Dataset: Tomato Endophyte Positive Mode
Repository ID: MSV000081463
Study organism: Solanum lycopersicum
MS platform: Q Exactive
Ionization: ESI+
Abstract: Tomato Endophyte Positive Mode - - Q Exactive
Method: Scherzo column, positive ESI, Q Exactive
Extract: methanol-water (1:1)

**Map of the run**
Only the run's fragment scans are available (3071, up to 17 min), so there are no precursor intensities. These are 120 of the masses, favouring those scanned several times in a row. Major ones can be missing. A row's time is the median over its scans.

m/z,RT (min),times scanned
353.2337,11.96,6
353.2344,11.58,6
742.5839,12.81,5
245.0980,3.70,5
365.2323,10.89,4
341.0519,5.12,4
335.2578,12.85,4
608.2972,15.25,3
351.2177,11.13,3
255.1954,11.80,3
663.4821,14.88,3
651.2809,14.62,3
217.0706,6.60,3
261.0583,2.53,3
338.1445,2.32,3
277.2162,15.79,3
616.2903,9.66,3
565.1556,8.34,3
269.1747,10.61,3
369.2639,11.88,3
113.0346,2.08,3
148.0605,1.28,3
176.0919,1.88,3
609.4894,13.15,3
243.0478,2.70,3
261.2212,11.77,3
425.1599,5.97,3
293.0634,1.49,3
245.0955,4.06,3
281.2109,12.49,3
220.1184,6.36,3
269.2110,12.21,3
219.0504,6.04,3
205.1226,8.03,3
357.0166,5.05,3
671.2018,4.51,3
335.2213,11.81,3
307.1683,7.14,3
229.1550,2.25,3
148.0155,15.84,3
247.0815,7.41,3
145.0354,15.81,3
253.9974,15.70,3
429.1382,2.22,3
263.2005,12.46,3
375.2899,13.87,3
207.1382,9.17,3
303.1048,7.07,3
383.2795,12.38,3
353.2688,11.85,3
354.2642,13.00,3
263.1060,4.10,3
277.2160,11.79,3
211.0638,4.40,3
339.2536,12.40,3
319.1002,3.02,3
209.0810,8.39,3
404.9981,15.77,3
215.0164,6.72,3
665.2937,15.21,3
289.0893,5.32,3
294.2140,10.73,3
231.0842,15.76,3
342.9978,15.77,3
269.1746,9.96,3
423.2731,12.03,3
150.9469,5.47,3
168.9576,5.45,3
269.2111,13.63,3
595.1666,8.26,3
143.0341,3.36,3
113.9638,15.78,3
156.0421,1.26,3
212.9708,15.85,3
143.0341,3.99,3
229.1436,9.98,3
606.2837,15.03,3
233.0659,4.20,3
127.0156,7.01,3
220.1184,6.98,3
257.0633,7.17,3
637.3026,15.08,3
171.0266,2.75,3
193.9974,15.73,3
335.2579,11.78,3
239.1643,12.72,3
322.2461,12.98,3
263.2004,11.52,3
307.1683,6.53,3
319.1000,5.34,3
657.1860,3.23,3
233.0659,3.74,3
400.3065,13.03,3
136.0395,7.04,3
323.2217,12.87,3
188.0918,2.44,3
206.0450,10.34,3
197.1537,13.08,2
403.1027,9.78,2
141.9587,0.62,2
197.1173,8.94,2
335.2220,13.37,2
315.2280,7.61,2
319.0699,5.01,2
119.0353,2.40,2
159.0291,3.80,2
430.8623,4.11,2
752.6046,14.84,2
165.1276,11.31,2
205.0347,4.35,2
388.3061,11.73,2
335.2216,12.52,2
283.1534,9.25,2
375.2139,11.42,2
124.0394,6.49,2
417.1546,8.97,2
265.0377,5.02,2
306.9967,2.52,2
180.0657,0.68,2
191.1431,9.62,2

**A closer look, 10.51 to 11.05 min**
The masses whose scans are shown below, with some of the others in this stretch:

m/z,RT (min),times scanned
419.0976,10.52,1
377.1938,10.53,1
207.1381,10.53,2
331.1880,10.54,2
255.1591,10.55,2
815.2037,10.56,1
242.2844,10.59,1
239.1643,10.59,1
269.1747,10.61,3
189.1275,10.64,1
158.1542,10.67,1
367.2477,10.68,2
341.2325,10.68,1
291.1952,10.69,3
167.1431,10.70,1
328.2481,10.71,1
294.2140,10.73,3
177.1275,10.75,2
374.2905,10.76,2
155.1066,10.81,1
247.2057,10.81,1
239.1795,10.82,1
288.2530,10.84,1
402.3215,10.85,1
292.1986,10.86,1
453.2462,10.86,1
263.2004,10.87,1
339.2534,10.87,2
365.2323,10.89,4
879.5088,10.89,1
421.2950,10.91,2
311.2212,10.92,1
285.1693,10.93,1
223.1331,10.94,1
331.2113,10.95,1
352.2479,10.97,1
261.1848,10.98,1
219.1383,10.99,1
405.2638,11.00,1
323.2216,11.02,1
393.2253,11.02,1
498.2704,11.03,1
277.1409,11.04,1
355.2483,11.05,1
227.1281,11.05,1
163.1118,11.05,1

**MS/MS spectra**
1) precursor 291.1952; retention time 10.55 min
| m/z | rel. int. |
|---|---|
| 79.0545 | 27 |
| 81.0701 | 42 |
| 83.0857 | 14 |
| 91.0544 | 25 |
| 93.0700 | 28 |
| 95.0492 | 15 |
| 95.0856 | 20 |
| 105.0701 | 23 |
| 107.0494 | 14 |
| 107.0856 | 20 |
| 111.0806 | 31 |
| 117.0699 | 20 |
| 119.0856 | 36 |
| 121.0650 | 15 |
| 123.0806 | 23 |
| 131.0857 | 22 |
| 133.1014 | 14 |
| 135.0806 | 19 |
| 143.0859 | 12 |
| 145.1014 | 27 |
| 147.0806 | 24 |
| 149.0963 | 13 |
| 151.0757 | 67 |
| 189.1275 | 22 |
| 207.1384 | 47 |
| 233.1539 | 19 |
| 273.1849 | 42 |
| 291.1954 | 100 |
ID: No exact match. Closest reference: FA 18:4+1O, CCC=CCC1C(=O)C=CC1CCCCCCCC(=O)O ([M+H-H2O]+ 275.2006), shifted by +15.9949 (+O). Ion formula C18H27O3+. The scaffold is a hypothesis.
Peak assignments:
79.0545 C6H7+
81.0701 C6H9+
91.0544 C7H7+
93.0700 C7H9+
95.0492 C6H7O+
95.0856 C7H11+
105.0701 C8H9+
107.0494 C7H7O+
107.0856 C8H11+
111.0806 C7H11O+
117.0699 C9H9+
119.0856 C9H11+
121.0650 C8H9O+
123.0806 C8H11O+
131.0857 C10H11+
133.1014 C10H13+
135.0806 C9H11O+
143.0859 C11H11+
145.1014 C11H13+
147.0806 C10H11O+
149.0963 C10H13O+
151.0757 C9H11O2+
189.1275 C13H17O+
207.1384 C13H19O2+ (C5H8O lost)
273.1849 C18H25O2+ (H2O lost)
291.1954 C18H27O3+ (precursor)

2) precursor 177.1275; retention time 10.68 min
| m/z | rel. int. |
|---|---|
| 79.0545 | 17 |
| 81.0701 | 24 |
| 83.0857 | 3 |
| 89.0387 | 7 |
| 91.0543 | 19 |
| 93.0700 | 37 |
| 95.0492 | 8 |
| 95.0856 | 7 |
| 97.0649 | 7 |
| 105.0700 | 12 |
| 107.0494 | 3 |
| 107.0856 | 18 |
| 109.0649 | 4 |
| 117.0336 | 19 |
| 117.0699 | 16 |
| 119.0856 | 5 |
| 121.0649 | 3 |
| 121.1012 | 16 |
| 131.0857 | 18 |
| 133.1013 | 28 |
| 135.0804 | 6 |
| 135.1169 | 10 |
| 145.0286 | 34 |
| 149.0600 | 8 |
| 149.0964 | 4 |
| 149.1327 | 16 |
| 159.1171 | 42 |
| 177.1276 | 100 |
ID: The ion is C12H17O+.
Peak assignments:
79.0545 C6H7+ (C6H10O lost)
81.0701 C6H9+ (C6H8O lost)
83.0857 C6H11+ (C6H6O lost)
89.0387 C7H5+ (C5H12O lost)
91.0543 C7H7+ (C5H10O lost)
93.0700 C7H9+ (C5H8O lost)
95.0492 C6H7O+ (C6H10 lost)
95.0856 C7H11+ (C5H6O lost)
97.0649 C6H9O+ (C6H8 lost)
105.0700 C8H9+ (C4H8O lost)
107.0494 C7H7O+ (C5H10 lost)
107.0856 C8H11+ (C4H6O lost)
109.0649 C7H9O+ (C5H8 lost)
117.0699 C9H9+ (C3H8O lost)
119.0856 C9H11+ (C3H6O lost)
121.0649 C8H9O+ (C4H8 lost)
131.0857 C10H11+ (C2H6O lost)
133.1013 C10H13+ (C2H4O lost)
135.0804 C9H11O+ (C3H6 lost)
135.1169 C10H15+ (C2H2O lost)
149.0964 C10H13O+ (C2H4 lost)
149.1327 C11H17+ (CO lost)
159.1171 C12H15+ (H2O lost)
177.1276 C12H17O+ (precursor)

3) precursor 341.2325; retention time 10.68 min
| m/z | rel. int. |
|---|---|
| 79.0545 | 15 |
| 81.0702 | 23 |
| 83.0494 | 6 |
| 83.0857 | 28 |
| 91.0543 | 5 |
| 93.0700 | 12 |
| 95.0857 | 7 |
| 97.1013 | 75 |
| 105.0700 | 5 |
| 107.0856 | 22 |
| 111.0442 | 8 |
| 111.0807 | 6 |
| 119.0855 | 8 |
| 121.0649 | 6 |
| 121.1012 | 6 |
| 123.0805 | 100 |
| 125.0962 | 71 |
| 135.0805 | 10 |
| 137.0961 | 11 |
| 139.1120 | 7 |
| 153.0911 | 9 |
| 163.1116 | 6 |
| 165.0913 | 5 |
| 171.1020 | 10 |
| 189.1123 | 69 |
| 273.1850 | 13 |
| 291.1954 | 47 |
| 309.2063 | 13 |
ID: A weak lead: FA 18:3;O3 methyl ester, C19H32O5, [M+H]+.
Peak assignments:
79.0545 C6H7+
81.0702 C6H9+
83.0494 C5H7O+
83.0857 C6H11+
91.0543 C7H7+
93.0700 C7H9+
95.0857 C7H11+
97.1013 C7H13+
105.0700 C8H9+
107.0856 C8H11+
111.0442 C6H7O2+
111.0807 C7H11O+
119.0855 C9H11+
121.0649 C8H9O+
123.0805 C8H11O+
125.0962 C8H13O+
135.0805 C9H11O+
137.0961 C9H13O+
139.1120 C9H15O+
153.0911 C9H13O2+
163.1116 C11H15O+
165.0913 C10H13O2+
171.1020 C9H15O3+
189.1123 C9H17O4+
273.1850 C18H25O2+
291.1954 C18H27O3+
309.2063 C18H29O4+ (CH4O lost)

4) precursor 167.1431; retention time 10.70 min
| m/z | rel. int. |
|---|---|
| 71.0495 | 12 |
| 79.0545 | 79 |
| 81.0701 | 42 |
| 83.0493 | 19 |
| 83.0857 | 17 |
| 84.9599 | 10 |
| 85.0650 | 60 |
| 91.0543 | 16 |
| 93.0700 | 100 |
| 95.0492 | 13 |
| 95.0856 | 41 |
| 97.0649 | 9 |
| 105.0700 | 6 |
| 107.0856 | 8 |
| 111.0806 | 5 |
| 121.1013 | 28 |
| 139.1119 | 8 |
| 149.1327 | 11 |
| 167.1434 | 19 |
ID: The ion is C11H19O+.
Peak assignments:
71.0495 C4H7O+ (C7H12 lost)
79.0545 C6H7+ (C5H12O lost)
81.0701 C6H9+ (C5H10O lost)
83.0493 C5H7O+ (C6H12 lost)
83.0857 C6H11+ (C5H8O lost)
85.0650 C5H9O+ (C6H10 lost)
91.0543 C7H7+
93.0700 C7H9+ (C4H10O lost)
95.0492 C6H7O+ (C5H12 lost)
95.0856 C7H11+ (C4H8O lost)
97.0649 C6H9O+ (C5H10 lost)
105.0700 C8H9+
107.0856 C8H11+ (C3H8O lost)
111.0806 C7H11O+ (C4H8 lost)
139.1119 C9H15O+ (C2H4 lost)
149.1327 C11H17+ (H2O lost)
167.1434 C11H19O+ (precursor)

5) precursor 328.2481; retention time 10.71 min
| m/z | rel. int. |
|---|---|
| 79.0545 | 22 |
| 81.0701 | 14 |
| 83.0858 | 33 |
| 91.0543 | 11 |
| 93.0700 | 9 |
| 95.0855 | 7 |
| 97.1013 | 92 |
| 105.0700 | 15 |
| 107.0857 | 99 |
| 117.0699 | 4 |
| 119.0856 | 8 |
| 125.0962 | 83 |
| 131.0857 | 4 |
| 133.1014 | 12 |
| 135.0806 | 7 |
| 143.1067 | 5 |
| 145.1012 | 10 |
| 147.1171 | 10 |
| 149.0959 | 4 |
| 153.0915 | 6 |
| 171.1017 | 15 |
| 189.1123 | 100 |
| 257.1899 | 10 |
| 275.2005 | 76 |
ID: The ion is C18H34NO4+.
Peak assignments:
79.0545 C6H7+
81.0701 C6H9+
83.0858 C6H11+
91.0543 C7H7+
93.0700 C7H9+
95.0855 C7H11+
97.1013 C7H13+
105.0700 C8H9+
107.0857 C8H11+
117.0699 C9H9+
119.0856 C9H11+
125.0962 C8H13O+
131.0857 C10H11+
133.1014 C10H13+
135.0806 C9H11O+
143.1067 C8H15O2+
145.1012 C11H13+
147.1171 C11H15+
149.0959 C10H13O+
153.0915 C9H13O2+
171.1017 C9H15O3+
189.1123 C9H17O4+
257.1899 C18H25O+
275.2005 C18H27O2+ (2 H2O + NH3 lost)

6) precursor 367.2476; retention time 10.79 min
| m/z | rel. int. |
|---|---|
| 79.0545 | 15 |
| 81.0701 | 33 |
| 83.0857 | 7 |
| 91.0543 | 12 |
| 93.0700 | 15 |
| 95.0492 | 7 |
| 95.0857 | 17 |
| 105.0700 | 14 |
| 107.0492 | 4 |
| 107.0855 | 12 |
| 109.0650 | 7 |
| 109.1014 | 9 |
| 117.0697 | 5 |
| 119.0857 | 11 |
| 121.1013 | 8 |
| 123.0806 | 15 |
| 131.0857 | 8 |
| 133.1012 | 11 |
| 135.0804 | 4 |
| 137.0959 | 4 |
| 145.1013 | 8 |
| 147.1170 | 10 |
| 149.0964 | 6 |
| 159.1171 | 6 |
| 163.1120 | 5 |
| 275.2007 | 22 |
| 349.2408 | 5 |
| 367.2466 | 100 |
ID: The ion is C21H35O5+.
Peak assignments:
79.0545 C6H7+
81.0701 C6H9+
83.0857 C6H11+
91.0543 C7H7+
93.0700 C7H9+
95.0492 C6H7O+
95.0857 C7H11+
105.0700 C8H9+
107.0492 C7H7O+
107.0855 C8H11+
109.0650 C7H9O+
109.1014 C8H13+
117.0697 C9H9+
119.0857 C9H11+
123.0806 C8H11O+
131.0857 C10H11+
133.1012 C10H13+
135.0804 C9H11O+
137.0959 C9H13O+
145.1013 C11H13+
147.1170 C11H15+
149.0964 C10H13O+
159.1171 C12H15+
163.1120 C11H15O+
275.2007 C18H27O2+ (C3H8O3 lost)
367.2466 C21H35O5+ (precursor)

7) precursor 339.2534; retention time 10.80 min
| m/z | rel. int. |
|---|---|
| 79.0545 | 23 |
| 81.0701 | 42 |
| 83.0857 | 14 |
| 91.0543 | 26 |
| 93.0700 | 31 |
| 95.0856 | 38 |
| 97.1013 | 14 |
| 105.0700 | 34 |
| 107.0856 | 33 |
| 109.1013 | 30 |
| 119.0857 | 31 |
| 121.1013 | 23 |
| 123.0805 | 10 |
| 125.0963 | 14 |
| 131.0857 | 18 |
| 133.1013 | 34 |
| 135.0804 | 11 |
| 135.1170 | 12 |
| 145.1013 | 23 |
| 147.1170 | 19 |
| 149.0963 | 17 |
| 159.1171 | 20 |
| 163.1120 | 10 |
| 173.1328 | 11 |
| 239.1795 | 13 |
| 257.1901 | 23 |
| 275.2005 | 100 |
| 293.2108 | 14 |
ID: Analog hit: FA 18:2;O3 | [M+H-H2O]+ | delta +28.0313 | +C2H4. That gives C20H35O4+. Most simply C2H4 more (chain two carbons longer, or two methyls), position undetermined. The link is tentative.
Peak assignments:
79.0545 C6H7+
81.0701 C6H9+
83.0857 C6H11+
91.0543 C7H7+
93.0700 C7H9+
95.0856 C7H11+
97.1013 C7H13+
105.0700 C8H9+
107.0856 C8H11+
109.1013 C8H13+
119.0857 C9H11+
123.0805 C8H11O+
125.0963 C8H13O+
131.0857 C10H11+
133.1013 C10H13+
135.0804 C9H11O+
135.1170 C10H15+
145.1013 C11H13+
147.1170 C11H15+
149.0963 C10H13O+
159.1171 C12H15+
163.1120 C11H15O+
173.1328 C13H17+
239.1795 C18H23+
257.1901 C18H25O+
275.2005 C18H27O2+
293.2108 C18H29O3+ (C2H6O lost)

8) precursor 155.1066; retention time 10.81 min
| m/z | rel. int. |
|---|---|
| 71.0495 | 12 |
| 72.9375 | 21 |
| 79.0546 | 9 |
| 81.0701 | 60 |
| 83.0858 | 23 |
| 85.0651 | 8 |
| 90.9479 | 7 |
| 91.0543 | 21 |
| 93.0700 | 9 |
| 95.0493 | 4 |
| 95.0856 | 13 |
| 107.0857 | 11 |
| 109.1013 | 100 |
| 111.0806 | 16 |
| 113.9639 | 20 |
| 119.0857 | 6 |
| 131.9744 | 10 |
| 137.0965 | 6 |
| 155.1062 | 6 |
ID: The ion is C9H15O2+.
Peak assignments:
71.0495 C4H7O+ (C5H8O lost)
79.0546 C6H7+ (C3H8O2 lost)
81.0701 C6H9+ (C3H6O2 lost)
83.0858 C6H11+ (C3H4O2 lost)
85.0651 C5H9O+ (C4H6O lost)
91.0543 C7H7+
93.0700 C7H9+ (C2H6O2 lost)
95.0493 C6H7O+ (C3H8O lost)
95.0856 C7H11+ (C2H4O2 lost)
107.0857 C8H11+ (CH4O2 lost)
109.1013 C8H13+ (CH2O2 lost)
111.0806 C7H11O+ (C2H4O lost)
119.0857 C9H11+ (2 H2O lost)
137.0965 C9H13O+ (H2O lost)
155.1062 C9H15O2+ (precursor)

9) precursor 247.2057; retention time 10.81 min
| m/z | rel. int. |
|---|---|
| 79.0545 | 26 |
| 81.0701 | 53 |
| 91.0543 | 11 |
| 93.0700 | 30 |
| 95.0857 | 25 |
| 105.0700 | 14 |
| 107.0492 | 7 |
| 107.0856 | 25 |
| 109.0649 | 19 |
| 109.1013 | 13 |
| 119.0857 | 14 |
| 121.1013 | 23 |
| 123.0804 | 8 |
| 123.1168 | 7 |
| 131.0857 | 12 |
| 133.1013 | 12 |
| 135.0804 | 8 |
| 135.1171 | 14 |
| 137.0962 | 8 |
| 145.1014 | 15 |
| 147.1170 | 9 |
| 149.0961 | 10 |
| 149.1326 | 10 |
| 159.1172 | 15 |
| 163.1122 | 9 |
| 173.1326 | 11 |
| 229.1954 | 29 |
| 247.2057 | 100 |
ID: The ion is C17H27O+.
Peak assignments:
79.0545 C6H7+
81.0701 C6H9+
91.0543 C7H7+
93.0700 C7H9+
95.0857 C7H11+
105.0700 C8H9+
107.0492 C7H7O+
107.0856 C8H11+
109.0649 C7H9O+
109.1013 C8H13+
119.0857 C9H11+
123.0804 C8H11O+
123.1168 C9H15+
131.0857 C10H11+
133.1013 C10H13+
135.0804 C9H11O+
135.1171 C10H15+
137.0962 C9H13O+
145.1014 C11H13+
147.1170 C11H15+
149.0961 C10H13O+ (C7H14 lost)
149.1326 C11H17+ (C6H10O lost)
159.1172 C12H15+ (C5H12O lost)
163.1122 C11H15O+ (C6H12 lost)
173.1326 C13H17+ (C4H10O lost)
229.1954 C17H25+ (H2O lost)
247.2057 C17H27O+ (precursor)

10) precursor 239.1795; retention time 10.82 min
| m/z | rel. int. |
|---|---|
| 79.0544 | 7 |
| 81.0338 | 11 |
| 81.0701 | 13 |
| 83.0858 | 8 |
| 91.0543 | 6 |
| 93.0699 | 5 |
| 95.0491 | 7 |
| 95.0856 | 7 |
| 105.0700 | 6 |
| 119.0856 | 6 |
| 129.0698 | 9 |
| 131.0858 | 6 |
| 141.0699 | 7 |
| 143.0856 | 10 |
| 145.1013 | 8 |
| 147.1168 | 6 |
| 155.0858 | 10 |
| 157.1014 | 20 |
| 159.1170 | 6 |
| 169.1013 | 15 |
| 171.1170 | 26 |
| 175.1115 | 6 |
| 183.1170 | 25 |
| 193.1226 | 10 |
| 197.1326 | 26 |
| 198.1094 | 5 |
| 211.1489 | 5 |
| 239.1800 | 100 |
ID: The ion is C18H23+.
Peak assignments:
79.0544 C6H7+
81.0701 C6H9+
83.0858 C6H11+
91.0543 C7H7+
93.0699 C7H9+
95.0856 C7H11+
105.0700 C8H9+
119.0856 C9H11+
129.0698 C10H9+
131.0858 C10H11+
141.0699 C11H9+ (C7H14 lost)
143.0856 C11H11+ (C7H12 lost)
145.1013 C11H13+ (C7H10 lost)
147.1168 C11H15+ (C7H8 lost)
155.0858 C12H11+ (C6H12 lost)
157.1014 C12H13+ (C6H10 lost)
159.1170 C12H15+ (C6H8 lost)
169.1013 C13H13+ (C5H10 lost)
171.1170 C13H15+ (C5H8 lost)
183.1170 C14H15+ (C4H8 lost)
197.1326 C15H17+ (C3H6 lost)
211.1489 C16H19+ (C2H4 lost)
239.1800 C18H23+ (precursor)

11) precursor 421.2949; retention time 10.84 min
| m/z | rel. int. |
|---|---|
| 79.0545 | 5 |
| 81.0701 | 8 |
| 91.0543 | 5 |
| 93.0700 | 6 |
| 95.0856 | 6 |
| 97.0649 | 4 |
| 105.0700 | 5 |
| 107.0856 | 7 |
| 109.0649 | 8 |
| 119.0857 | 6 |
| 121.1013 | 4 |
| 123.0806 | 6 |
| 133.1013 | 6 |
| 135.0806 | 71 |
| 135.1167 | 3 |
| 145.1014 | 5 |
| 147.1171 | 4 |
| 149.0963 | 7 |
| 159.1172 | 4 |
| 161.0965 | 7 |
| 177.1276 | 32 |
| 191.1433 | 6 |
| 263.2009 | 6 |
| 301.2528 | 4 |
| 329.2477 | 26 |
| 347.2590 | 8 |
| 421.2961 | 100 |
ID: The ion is C25H41O5+.
Peak assignments:
79.0545 C6H7+
81.0701 C6H9+
91.0543 C7H7+
93.0700 C7H9+
95.0856 C7H11+
97.0649 C6H9O+
105.0700 C8H9+
107.0856 C8H11+
109.0649 C7H9O+
119.0857 C9H11+
123.0806 C8H11O+
133.1013 C10H13+
135.0806 C9H11O+
135.1167 C10H15+
145.1014 C11H13+
147.1171 C11H15+
149.0963 C10H13O+
159.1172 C12H15+
161.0965 C11H13O+
177.1276 C12H17O+
191.1433 C13H19O+
263.2009 C17H27O2+
301.2528 C21H33O+
329.2477 C22H33O2+ (C3H8O3 lost)
347.2590 C22H35O3+ (C3H6O2 lost)
421.2961 C25H41O5+ (precursor)

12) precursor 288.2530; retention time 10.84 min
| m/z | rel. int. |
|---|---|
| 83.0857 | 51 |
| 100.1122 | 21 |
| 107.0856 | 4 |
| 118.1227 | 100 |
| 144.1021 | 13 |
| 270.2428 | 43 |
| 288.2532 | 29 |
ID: Likely formula C16H33NO3 ([M+H]+, ion C16H34NO3+). Class: Fatty Acyls.
Peak assignments:
83.0857 C6H11+
100.1122 C6H14N+
107.0856 C8H11+
118.1227 C6H16NO+
144.1021 C7H14NO2+
270.2428 C16H32NO2+ (H2O lost)
288.2532 C16H34NO3+ (precursor)

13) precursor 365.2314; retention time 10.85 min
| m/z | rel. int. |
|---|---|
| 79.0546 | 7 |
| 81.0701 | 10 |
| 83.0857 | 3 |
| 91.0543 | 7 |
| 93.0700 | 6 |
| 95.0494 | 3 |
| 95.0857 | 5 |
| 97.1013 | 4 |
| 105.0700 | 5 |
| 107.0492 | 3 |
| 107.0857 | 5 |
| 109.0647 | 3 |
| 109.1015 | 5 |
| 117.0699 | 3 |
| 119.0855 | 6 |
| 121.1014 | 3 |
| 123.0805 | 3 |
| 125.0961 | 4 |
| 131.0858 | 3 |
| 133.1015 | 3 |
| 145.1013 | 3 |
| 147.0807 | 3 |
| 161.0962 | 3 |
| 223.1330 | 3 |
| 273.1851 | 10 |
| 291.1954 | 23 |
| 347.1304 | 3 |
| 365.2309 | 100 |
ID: The ion is C21H33O5+.
Peak assignments:
79.0546 C6H7+
81.0701 C6H9+
83.0857 C6H11+
91.0543 C7H7+
93.0700 C7H9+
95.0494 C6H7O+
95.0857 C7H11+
97.1013 C7H13+
105.0700 C8H9+
107.0492 C7H7O+
107.0857 C8H11+
109.0647 C7H9O+
109.1015 C8H13+
117.0699 C9H9+
119.0855 C9H11+
123.0805 C8H11O+
125.0961 C8H13O+
131.0858 C10H11+
133.1015 C10H13+
145.1013 C11H13+
147.0807 C10H11O+
161.0962 C11H13O+
223.1330 C13H19O3+
273.1851 C18H25O2+ (C3H8O3 lost)
291.1954 C18H27O3+ (C3H6O2 lost)
365.2309 C21H33O5+ (precursor)

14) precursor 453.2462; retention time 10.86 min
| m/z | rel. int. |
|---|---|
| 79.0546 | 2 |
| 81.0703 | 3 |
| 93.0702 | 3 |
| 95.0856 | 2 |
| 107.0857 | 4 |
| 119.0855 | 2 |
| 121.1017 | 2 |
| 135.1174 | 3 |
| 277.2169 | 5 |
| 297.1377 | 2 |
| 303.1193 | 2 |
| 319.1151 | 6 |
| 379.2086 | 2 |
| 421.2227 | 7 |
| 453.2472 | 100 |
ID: By mass alone: 135.1174 C10H15+, 119.0855 C9H11+, 107.0857 C8H11+, 95.0856 C7H11+, 93.0702 C7H9+, 81.0703 C6H9+, 79.0546 C6H7+.

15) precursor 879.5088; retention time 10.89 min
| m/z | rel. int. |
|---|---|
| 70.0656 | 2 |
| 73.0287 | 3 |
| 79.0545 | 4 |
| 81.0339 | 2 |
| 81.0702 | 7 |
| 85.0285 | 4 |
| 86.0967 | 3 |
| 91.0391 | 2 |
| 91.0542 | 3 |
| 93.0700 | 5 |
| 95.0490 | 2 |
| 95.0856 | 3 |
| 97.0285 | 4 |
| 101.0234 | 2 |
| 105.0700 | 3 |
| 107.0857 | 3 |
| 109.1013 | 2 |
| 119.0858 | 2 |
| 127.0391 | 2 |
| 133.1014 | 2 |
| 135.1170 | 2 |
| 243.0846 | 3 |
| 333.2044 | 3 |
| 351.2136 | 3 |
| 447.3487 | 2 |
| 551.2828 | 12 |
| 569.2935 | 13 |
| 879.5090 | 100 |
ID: By mass alone: 135.1170 C10H15+, 133.1014 C10H13+, 127.0391 C6H7O3+, 119.0858 C9H11+, 109.1013 C8H13+, 107.0857 C8H11+, 105.0700 C8H9+, 101.0234 C4H5O3+, 97.0285 C5H5O2+, 95.0856 C7H11+, 93.0700 C7H9+, 91.0542 C7H7+, 91.0391 C3H7O3+, 86.0967 C5H12N+, 85.0285 C4H5O2+, 81.0702 C6H9+, 81.0339 C5H5O+, 79.0545 C6H7+, 73.0287 C3H5O2+, 70.0656 C4H8N+. Commonly read as 91.0542 (benzyl or tropylium), 86.0967 (leucine or isoleucine immonium), though other structures fit.

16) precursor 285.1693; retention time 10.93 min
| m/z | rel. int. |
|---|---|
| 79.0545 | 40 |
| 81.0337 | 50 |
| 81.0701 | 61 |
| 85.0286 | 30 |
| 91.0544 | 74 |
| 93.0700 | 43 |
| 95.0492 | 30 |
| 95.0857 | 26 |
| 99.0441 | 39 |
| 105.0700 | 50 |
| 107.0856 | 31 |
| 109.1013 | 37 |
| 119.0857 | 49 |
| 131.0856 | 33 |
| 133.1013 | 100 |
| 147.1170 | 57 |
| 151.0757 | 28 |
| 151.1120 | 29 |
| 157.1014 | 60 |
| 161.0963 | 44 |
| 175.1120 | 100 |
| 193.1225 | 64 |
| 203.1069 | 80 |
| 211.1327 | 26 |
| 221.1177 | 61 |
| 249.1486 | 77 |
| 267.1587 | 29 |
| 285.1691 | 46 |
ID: Best ion formula, uncertain: C15H25O5+.
Peak assignments:
79.0545 C6H7+
81.0337 C5H5O+
81.0701 C6H9+
85.0286 C4H5O2+
91.0544 C7H7+
93.0700 C7H9+
95.0492 C6H7O+
95.0857 C7H11+
99.0441 C5H7O2+
105.0700 C8H9+
107.0856 C8H11+
109.1013 C8H13+
119.0857 C9H11+
131.0856 C10H11+
133.1013 C10H13+
147.1170 C11H15+
151.0757 C9H11O2+
151.1120 C10H15O+
157.1014 C12H13+
175.1120 C12H15O+
193.1225 C12H17O2+ (C3H8O3 lost)
203.1069 C13H15O2+
211.1327 C12H19O3+ (C3H6O2 lost)
221.1177 C13H17O3+
249.1486 C15H21O3+ (2 H2O lost)
267.1587 C15H23O4+ (H2O lost)
285.1691 C15H25O5+ (precursor)

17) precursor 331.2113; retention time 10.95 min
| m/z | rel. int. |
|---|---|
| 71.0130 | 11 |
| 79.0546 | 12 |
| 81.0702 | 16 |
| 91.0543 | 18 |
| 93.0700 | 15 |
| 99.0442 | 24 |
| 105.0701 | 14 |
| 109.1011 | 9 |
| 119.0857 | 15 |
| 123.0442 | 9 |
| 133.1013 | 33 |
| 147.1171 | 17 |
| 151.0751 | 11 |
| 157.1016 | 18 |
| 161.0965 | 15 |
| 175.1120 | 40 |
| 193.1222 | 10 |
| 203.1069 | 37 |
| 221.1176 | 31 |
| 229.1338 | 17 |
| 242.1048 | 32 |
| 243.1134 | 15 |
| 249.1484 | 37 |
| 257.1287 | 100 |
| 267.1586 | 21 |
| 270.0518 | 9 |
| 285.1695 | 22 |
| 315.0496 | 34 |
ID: Likely formula C17H30O6 ([M+H]+, ion C17H31O6+).
Peak assignments:
71.0130 C3H3O2+
79.0546 C6H7+
81.0702 C6H9+
91.0543 C7H7+
93.0700 C7H9+
99.0442 C5H7O2+
105.0701 C8H9+
109.1011 C8H13+
119.0857 C9H11+
123.0442 C7H7O2+
133.1013 C10H13+
147.1171 C11H15+
151.0751 C9H11O2+
157.1016 C12H13+
161.0965 C11H13O+
175.1120 C12H15O+
249.1484 C15H21O3+
267.1586 C15H23O4+
285.1695 C15H25O5+ (C2H6O lost)

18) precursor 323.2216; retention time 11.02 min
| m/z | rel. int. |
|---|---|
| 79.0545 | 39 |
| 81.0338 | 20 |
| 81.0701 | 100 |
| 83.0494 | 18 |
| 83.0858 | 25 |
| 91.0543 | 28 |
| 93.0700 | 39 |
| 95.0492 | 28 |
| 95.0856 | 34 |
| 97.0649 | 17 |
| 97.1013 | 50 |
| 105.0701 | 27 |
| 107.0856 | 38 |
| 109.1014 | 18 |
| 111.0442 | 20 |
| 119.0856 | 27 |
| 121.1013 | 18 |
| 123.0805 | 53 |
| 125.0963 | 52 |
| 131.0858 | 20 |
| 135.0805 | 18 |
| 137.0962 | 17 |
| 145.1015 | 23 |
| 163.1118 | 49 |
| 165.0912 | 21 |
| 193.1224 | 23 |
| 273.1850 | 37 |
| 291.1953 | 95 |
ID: A weak lead: FA 18:4;O2 methyl ester, C19H30O4, [M+H]+.
Peak assignments:
79.0545 C6H7+
81.0338 C5H5O+
81.0701 C6H9+
83.0494 C5H7O+
83.0858 C6H11+
91.0543 C7H7+
93.0700 C7H9+
95.0492 C6H7O+
95.0856 C7H11+
97.0649 C6H9O+
97.1013 C7H13+
105.0701 C8H9+
107.0856 C8H11+
109.1014 C8H13+
111.0442 C6H7O2+
119.0856 C9H11+
123.0805 C8H11O+
125.0963 C8H13O+
131.0858 C10H11+
135.0805 C9H11O+
137.0962 C9H13O+
145.1015 C11H13+
163.1118 C11H15O+
165.0912 C10H13O2+
193.1224 C12H17O2+
273.1850 C18H25O2+
291.1953 C18H27O3+ (CH4O lost)

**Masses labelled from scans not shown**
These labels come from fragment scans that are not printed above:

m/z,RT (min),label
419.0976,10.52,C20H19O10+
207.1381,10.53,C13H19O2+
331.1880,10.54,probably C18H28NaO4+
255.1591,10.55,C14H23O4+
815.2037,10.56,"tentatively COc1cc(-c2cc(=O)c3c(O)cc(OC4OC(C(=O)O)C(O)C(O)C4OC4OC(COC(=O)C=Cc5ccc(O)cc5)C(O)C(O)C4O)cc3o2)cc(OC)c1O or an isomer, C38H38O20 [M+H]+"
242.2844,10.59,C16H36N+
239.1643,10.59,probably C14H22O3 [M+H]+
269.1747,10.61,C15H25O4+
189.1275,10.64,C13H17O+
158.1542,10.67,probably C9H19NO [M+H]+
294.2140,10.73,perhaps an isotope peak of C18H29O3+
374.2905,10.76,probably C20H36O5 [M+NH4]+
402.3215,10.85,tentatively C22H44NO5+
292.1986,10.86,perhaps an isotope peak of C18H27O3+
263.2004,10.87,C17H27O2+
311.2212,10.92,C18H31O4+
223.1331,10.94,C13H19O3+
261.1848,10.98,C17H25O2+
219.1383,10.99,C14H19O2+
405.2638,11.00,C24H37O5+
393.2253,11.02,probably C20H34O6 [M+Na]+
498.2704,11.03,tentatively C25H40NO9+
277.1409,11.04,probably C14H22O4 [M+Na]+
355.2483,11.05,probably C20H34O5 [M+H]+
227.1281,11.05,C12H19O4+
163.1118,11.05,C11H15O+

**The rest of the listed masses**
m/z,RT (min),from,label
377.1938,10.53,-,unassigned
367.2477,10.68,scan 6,C21H35O5+
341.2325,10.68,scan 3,"tentatively FA 18:3;O3 methyl ester, C19H32O5 [M+H]+"
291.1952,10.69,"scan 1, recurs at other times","C18H27O3+ (perhaps background, or a peak's tail)"
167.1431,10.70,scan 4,C11H19O+
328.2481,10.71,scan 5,C18H34NO4+
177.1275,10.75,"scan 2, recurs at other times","C12H17O+ (perhaps background, or a peak's tail)"
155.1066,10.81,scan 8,C9H15O2+
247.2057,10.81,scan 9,C17H27O+
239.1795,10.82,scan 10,C18H23+
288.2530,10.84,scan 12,probably C16H33NO3 [M+H]+
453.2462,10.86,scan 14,unassigned
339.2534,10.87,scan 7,C20H35O4+
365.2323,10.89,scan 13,C21H33O5+
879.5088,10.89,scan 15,unassigned
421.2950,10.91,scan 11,C25H41O5+
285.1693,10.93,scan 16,tentatively C15H25O5+
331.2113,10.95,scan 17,probably C17H30O6 [M+H]+
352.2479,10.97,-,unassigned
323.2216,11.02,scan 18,"tentatively FA 18:4;O2 methyl ester, C19H30O4 [M+H]+"